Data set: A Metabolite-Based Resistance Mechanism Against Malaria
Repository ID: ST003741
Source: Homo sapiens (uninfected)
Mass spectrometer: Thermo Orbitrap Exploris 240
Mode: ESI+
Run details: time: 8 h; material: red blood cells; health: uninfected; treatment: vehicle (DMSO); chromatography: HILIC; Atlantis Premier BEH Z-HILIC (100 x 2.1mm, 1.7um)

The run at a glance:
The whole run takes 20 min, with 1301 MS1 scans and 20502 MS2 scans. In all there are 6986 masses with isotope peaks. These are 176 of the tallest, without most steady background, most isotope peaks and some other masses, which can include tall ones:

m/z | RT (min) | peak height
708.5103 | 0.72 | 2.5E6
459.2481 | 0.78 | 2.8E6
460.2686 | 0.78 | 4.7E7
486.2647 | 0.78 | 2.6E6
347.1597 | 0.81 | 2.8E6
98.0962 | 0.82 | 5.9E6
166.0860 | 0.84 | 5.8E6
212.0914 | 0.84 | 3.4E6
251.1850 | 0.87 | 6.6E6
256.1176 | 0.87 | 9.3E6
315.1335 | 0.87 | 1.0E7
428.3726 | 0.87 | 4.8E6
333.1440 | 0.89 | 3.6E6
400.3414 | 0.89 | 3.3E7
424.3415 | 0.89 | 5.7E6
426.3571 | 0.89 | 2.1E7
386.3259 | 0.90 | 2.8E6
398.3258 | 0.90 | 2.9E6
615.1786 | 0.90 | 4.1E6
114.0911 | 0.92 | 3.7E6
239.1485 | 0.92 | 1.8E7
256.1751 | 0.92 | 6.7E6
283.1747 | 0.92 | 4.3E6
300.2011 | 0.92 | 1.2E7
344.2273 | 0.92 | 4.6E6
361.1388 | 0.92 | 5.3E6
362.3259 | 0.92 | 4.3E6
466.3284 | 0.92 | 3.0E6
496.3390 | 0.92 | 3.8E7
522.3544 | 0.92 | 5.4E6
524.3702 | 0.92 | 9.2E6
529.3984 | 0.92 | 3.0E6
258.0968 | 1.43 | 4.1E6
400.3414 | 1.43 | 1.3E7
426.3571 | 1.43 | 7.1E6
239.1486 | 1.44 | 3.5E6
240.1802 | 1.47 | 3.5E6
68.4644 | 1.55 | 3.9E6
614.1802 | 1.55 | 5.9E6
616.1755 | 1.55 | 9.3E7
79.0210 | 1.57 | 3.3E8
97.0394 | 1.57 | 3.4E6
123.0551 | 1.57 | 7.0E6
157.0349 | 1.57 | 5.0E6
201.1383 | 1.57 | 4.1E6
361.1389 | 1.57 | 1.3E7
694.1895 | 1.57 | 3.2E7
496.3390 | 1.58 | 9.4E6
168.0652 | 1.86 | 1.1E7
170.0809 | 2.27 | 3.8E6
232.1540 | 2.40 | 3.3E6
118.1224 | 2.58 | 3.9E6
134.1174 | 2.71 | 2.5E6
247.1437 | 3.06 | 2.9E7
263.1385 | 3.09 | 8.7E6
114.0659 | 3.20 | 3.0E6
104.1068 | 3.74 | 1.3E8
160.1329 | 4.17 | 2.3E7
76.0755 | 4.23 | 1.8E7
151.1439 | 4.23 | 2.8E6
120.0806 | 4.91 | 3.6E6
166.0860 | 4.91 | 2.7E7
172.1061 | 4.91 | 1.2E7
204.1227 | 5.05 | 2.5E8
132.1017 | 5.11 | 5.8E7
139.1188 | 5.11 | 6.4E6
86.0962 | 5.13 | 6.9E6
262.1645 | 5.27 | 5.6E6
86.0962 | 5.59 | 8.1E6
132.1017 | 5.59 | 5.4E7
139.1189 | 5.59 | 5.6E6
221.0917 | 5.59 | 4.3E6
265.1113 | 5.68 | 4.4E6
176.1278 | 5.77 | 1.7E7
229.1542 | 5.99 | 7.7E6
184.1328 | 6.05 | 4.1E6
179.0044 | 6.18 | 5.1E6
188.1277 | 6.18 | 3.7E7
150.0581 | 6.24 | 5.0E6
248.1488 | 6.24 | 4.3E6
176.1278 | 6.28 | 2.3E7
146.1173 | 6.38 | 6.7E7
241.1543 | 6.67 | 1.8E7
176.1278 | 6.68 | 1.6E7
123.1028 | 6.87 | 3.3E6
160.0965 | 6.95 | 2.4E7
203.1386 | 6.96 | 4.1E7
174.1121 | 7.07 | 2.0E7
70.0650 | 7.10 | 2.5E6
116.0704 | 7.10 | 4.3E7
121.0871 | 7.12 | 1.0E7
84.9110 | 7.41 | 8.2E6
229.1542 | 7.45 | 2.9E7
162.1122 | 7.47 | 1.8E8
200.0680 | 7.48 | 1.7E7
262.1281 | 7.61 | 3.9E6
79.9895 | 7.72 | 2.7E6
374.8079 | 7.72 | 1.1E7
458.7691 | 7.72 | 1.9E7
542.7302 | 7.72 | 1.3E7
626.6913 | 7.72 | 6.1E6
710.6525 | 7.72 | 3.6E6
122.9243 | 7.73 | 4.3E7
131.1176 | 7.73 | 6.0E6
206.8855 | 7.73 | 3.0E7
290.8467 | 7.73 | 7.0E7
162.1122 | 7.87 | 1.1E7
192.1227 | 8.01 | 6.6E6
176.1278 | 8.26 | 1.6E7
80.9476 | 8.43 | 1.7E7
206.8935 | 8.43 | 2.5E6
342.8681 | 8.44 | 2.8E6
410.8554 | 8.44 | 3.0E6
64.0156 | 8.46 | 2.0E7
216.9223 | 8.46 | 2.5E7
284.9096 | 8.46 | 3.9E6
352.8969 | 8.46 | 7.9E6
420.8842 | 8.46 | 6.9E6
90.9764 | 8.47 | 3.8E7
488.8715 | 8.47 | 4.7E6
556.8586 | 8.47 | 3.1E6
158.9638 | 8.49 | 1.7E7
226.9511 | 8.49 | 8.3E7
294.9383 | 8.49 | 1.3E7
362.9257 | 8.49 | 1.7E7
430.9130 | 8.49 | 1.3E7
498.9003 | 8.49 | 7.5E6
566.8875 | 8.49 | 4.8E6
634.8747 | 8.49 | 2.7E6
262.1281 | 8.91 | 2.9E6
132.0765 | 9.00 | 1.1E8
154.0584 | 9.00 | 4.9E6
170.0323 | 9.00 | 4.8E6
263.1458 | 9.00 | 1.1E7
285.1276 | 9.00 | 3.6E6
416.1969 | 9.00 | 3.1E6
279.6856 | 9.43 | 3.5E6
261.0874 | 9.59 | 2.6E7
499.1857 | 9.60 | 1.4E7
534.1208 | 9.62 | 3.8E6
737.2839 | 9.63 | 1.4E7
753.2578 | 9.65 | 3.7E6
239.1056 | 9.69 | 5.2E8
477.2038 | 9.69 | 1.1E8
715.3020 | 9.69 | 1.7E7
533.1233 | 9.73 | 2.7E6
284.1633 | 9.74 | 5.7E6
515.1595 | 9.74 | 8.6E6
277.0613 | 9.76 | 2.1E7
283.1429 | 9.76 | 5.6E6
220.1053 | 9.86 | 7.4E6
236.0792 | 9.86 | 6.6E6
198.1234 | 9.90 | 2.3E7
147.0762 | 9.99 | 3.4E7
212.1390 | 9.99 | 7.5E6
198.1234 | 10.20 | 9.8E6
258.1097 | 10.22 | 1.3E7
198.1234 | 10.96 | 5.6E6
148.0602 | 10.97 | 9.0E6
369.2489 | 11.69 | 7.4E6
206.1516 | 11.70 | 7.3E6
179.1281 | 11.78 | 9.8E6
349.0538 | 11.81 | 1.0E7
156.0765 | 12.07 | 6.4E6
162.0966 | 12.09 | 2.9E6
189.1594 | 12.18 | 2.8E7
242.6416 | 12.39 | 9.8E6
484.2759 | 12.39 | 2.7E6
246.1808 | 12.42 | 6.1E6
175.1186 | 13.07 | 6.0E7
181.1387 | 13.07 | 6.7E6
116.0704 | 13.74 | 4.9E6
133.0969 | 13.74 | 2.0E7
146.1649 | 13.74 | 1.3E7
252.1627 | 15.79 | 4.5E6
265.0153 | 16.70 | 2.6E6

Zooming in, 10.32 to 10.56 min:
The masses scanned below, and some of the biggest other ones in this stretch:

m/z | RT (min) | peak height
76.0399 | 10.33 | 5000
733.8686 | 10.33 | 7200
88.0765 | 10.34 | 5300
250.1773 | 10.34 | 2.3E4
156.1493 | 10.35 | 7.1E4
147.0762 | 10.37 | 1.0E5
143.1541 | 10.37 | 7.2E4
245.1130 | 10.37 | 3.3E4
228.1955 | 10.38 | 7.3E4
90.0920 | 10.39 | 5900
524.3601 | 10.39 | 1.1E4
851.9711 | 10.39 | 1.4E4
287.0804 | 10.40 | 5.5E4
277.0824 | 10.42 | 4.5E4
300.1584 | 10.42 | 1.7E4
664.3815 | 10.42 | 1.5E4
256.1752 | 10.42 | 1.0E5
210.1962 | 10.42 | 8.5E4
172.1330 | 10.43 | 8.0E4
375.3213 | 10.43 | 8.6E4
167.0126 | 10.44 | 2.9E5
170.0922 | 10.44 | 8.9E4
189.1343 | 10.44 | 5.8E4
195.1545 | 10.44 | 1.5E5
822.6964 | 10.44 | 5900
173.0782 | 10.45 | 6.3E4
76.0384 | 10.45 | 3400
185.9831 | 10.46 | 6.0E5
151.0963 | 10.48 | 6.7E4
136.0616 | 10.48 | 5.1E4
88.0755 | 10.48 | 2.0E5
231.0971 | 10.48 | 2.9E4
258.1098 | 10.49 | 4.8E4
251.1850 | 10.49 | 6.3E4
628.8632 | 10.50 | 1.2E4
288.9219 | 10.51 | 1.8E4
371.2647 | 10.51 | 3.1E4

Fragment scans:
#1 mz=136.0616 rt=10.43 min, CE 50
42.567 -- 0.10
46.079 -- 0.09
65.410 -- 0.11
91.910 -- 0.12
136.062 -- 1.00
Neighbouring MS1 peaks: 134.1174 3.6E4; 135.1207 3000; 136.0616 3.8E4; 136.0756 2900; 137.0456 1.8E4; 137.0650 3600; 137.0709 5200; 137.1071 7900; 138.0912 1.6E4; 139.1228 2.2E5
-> The ion is C5H6N5+. A better scan would help confirm this.

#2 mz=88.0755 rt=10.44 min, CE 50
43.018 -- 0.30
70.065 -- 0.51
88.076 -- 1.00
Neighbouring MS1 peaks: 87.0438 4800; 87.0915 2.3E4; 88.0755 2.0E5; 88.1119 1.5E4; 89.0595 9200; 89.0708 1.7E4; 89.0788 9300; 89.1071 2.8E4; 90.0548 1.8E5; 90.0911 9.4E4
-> Likely formula C4H9NO ([M+H]+, ion C4H10NO+). (p = 0.88).
Peak assignments:
43.018 = C2H3O+ (C2H7N lost)
70.065 = C4H8N+ (H2O lost)
88.076 = precursor
Ranked candidates for C4H9NO [M+H]+:
Dimethylacetamide, CC(=O)N(C)C 0.24
3-aminobutan-2-one, CC(=O)C(C)N 0.07
pyrrolidin-3-ol, OC1CCNC1 0.04
2-(1-Aziridinyl)ethanol, OCCN1CC1 0.03
none of these 0.62

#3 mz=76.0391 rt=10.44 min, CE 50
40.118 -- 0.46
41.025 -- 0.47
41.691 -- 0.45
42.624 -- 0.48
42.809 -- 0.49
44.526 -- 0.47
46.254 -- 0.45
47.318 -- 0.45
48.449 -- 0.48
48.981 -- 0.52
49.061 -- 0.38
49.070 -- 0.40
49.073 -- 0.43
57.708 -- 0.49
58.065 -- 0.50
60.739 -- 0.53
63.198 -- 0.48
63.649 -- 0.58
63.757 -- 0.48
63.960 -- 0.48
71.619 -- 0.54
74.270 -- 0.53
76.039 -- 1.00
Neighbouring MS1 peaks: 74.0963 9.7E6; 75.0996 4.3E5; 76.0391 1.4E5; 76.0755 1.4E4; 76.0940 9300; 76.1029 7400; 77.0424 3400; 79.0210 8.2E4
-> Ion formula probably C2H6NO2+. Some main peaks are unassigned, so the spectrum may be mixed.

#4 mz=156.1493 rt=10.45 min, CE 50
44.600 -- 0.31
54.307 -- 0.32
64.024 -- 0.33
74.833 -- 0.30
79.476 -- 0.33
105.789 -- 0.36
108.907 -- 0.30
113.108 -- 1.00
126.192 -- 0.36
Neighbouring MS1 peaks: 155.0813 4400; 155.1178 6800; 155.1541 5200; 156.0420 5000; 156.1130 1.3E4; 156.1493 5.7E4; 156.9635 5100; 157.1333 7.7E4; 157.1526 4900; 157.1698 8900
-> The ion is C8H18N3+. Some main peaks are unassigned, so the spectrum may be mixed.

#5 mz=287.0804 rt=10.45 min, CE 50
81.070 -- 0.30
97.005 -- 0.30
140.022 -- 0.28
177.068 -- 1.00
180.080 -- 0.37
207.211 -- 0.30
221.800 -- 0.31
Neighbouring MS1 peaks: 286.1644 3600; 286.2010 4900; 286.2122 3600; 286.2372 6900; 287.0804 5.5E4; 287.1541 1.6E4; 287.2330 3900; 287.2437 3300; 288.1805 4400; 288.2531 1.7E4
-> Likely CCC1(COP(C)(=O)OC)COP(C)(=O)OC1 (C9H20O6P2, [M+H]+). (p = 0.70).
Peak assignments:
81.070 = C6H9+
97.005 = CH6O3P+
177.068 = C7H14O3P+ (piece *CC1(CC)COP(C)(=O)OC1)
Ranked candidates for C9H20O6P2 [M+H]+:
CCC1(COP(C)(=O)OC)COP(C)(=O)OC1 0.70
none of these 0.30

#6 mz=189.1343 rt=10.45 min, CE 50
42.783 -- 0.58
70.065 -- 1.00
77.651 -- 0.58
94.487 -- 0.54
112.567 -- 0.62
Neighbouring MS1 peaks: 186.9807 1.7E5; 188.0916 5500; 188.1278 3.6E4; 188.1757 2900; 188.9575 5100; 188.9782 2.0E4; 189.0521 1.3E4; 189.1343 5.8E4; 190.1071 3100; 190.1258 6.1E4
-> The ion is C7H17N4O2+. A better scan would help confirm this. Some main peaks are unassigned, so the spectrum may be mixed.

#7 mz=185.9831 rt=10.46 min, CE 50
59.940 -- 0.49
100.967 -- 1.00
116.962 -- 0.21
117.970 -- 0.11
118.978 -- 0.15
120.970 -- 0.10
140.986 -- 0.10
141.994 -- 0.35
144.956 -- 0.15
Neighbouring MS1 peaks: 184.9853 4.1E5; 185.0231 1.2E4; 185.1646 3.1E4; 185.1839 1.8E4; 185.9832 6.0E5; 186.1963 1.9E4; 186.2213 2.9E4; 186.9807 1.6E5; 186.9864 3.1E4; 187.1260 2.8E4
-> Likely inorganic or metal-containing ion. (p = 0.80)

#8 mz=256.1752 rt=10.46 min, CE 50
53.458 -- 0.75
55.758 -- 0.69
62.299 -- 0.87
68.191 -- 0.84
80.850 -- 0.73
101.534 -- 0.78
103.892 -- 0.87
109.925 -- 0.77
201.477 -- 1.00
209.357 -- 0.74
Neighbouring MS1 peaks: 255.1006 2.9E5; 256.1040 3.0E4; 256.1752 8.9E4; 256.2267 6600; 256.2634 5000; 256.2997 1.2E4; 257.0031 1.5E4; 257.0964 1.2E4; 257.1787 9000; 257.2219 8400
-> The ion is C10H26NO6+. This ion alone may not settle the call. Some main peaks are unassigned, so the spectrum may be mixed.

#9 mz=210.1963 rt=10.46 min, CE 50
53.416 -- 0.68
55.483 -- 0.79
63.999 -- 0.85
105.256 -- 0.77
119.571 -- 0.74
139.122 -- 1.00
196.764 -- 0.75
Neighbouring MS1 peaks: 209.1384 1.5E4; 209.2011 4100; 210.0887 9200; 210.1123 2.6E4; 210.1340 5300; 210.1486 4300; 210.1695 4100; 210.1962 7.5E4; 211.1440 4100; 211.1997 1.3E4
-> The ion is C12H24N3+. A better scan would help confirm this. Some main peaks are unassigned, so the spectrum may be mixed.

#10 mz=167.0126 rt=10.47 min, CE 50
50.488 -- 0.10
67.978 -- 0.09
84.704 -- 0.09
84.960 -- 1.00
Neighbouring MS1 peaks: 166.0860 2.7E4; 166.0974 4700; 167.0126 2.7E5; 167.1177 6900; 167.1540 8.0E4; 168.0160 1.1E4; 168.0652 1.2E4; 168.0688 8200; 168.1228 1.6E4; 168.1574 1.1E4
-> Likely calcium adduct ion: CaC5H7N2O2+. A better scan would help confirm this. (p = 0.87)

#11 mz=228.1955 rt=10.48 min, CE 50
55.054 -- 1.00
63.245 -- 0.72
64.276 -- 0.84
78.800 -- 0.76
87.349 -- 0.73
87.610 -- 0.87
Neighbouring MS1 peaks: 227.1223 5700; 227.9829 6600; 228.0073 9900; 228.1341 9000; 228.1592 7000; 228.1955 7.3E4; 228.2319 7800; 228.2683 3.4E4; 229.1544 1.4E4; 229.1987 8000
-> The ion is C13H26NO2+. A better scan would help confirm this. Some main peaks are unassigned, so the spectrum may be mixed. The spectrum may be mixed.

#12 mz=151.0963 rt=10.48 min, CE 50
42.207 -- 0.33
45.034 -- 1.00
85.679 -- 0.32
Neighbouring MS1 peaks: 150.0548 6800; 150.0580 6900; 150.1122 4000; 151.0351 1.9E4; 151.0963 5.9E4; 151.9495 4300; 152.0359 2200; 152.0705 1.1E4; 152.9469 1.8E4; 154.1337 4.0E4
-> Likely Triethylene glycol, OCCOCCOCCO (C6H14O4, [M+H]+). A better scan would help confirm this. (p = 0.72).
Peak assignments:
45.034 = C2H5O+
Ranked candidates for C6H14O4 [M+H]+:
Triethylene glycol, OCCOCCOCCO 0.72
none of these 0.28

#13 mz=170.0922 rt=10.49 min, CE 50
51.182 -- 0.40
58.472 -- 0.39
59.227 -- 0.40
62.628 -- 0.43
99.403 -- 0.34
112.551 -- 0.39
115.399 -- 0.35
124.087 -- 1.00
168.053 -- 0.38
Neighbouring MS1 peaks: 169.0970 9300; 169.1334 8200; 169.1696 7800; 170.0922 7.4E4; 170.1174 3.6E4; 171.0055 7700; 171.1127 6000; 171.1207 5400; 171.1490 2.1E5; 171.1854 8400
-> The ion is C7H12N3O2+. A better scan would help confirm this. Some main peaks are unassigned, so the spectrum may be mixed.

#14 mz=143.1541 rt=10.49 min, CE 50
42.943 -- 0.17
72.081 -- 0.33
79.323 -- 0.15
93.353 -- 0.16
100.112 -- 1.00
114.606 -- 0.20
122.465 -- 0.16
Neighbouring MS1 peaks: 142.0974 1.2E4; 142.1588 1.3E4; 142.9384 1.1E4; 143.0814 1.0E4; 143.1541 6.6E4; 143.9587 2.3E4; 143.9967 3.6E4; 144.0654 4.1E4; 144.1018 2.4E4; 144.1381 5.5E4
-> The ion is C8H19N2+. (p = 0.98).
Peak assignments:
72.081 = C4H10N+ (C4H9N lost)
100.112 = C6H14N+ (C2H5N lost)

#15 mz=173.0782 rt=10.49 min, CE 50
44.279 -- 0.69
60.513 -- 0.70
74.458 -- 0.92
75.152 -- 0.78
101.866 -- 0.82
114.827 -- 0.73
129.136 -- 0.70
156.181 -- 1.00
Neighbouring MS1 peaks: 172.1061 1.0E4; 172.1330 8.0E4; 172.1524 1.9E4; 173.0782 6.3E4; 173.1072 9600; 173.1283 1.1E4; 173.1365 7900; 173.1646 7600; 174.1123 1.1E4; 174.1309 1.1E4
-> The ion is C6H14NaO4+. This ion alone may not settle the call. Some main peaks are unassigned, so the spectrum may be mixed.

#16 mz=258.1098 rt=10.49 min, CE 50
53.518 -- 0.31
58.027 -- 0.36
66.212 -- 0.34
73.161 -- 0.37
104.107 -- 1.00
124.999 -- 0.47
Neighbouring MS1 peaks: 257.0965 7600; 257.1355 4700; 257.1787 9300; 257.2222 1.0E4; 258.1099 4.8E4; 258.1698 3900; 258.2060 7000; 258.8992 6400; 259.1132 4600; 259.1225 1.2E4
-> The ion is C8H21NO6P+. (p = 0.96).
Peak assignments:
104.107 = C5H14NO+
124.999 = C2H6O4P+

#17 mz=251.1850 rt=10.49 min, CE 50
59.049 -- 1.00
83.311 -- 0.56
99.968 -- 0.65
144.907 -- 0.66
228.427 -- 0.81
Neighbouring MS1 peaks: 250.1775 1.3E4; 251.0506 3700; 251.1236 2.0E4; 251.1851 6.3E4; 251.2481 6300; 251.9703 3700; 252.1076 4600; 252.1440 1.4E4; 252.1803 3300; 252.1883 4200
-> Ion formula probably C12H27O5+. Some main peaks are unassigned, so the spectrum may be mixed.

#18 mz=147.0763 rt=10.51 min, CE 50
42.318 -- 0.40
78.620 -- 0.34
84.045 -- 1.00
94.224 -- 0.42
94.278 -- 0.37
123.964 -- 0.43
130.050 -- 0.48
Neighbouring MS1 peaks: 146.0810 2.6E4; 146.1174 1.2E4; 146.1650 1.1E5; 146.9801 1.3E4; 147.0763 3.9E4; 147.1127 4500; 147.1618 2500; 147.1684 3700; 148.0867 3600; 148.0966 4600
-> Likely Glutamine, NC(=O)CCC(N)C(=O)O (C5H10N2O3, [M+H]+). Some main peaks are unassigned, so the spectrum may be mixed.

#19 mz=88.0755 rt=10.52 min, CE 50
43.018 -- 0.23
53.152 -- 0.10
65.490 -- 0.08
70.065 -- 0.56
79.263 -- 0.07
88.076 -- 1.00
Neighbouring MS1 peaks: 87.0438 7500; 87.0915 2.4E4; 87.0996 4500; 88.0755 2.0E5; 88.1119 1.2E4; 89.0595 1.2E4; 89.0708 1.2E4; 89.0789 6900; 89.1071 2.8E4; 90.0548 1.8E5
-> The ion is C4H10NO+. Possibly formed in the source. (p = 1.00).
Peak assignments:
43.018 = C2H3O+ (C2H7N lost)
70.065 = C4H8N+ (H2O lost)
88.076 = precursor

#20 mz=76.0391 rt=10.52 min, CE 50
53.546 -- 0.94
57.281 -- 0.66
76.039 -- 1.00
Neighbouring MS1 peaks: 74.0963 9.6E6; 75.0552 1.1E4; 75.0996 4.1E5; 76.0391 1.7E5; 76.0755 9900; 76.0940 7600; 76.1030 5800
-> Ion formula probably C2H6NO2+. A better scan would help confirm this.

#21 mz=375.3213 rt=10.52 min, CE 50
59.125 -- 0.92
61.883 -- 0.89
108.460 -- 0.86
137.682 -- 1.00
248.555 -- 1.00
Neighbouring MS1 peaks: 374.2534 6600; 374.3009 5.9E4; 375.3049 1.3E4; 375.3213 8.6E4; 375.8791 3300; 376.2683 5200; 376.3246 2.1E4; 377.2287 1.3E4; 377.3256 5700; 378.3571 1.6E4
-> Ion formula probably C20H43N2O4+. A better scan would help confirm this. Some main peaks are unassigned, so the spectrum may be mixed.

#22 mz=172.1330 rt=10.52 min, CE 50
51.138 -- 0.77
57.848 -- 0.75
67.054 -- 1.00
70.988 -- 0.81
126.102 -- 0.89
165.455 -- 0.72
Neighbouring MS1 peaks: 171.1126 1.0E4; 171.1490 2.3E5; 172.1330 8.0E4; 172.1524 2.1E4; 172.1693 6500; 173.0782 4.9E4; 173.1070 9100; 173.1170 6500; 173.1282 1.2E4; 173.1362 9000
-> The ion is C9H18NO2+. Some main peaks are unassigned, so the spectrum may be mixed.

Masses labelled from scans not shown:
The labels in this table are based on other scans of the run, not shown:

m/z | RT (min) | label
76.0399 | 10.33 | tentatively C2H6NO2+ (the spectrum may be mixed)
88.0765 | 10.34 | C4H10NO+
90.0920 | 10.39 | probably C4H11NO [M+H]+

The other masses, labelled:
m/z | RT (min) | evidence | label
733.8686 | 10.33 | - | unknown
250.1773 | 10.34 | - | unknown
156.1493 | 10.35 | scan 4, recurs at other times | probably C8H18N3+ (the spectrum may be mixed) (perhaps background, or a peak's tail)
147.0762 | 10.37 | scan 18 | likely Glutamine, C5H10N2O3 [M+H]+ (the spectrum may be mixed)
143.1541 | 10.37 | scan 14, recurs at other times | C8H19N2+ (perhaps background, or a peak's tail)
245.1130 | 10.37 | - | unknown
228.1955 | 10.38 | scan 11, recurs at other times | probably C13H26NO2+ (the spectrum may be mixed) (perhaps background, or a peak's tail)
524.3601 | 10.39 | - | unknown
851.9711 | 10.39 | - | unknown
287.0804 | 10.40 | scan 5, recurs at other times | likely CCC1(COP(C)(=O)OC)COP(C)(=O)OC1, C9H20O6P2 [M+H]+, usually a lab contaminant (perhaps background, or a peak's tail)
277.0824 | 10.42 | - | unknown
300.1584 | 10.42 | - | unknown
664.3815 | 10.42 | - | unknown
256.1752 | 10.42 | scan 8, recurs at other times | probably C10H26NO6+ (the spectrum may be mixed) (perhaps background, or a peak's tail)
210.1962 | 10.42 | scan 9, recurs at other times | probably C12H24N3+ (the spectrum may be mixed) (perhaps background, or a peak's tail)
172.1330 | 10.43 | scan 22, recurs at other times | probably C9H18NO2+ (the spectrum may be mixed) (perhaps background, or a peak's tail)
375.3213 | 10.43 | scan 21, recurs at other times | tentatively C20H43N2O4+ (the spectrum may be mixed) (perhaps background, or a peak's tail)
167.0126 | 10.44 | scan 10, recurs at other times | probably a calcium adduct ion (perhaps background, or a peak's tail)
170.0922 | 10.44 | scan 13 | probably C7H12N3O2+ (the spectrum may be mixed)
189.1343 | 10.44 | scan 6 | probably C7H17N4O2+ (the spectrum may be mixed)
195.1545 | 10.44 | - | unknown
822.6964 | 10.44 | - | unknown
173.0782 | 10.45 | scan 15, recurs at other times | probably C6H14NaO4+ (the spectrum may be mixed) (perhaps background, or a peak's tail)
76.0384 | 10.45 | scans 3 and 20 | tentatively C2H6NO2+ (the spectrum may be mixed)
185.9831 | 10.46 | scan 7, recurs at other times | probably an inorganic or metal-containing ion (perhaps background, or a peak's tail)
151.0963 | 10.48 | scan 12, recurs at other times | likely Triethylene glycol, C6H14O4 [M+H]+, usually a lab contaminant (perhaps background, or a peak's tail)
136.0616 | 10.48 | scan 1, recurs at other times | probably C5H6N5+ (perhaps background, or a peak's tail)
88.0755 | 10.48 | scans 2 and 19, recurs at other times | probably C4H9NO [M+H]+ (perhaps background, or a peak's tail)
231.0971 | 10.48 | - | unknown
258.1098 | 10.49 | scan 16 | C8H21NO6P+
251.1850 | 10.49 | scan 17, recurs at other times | tentatively C12H27O5+ (the spectrum may be mixed) (perhaps background, or a peak's tail)
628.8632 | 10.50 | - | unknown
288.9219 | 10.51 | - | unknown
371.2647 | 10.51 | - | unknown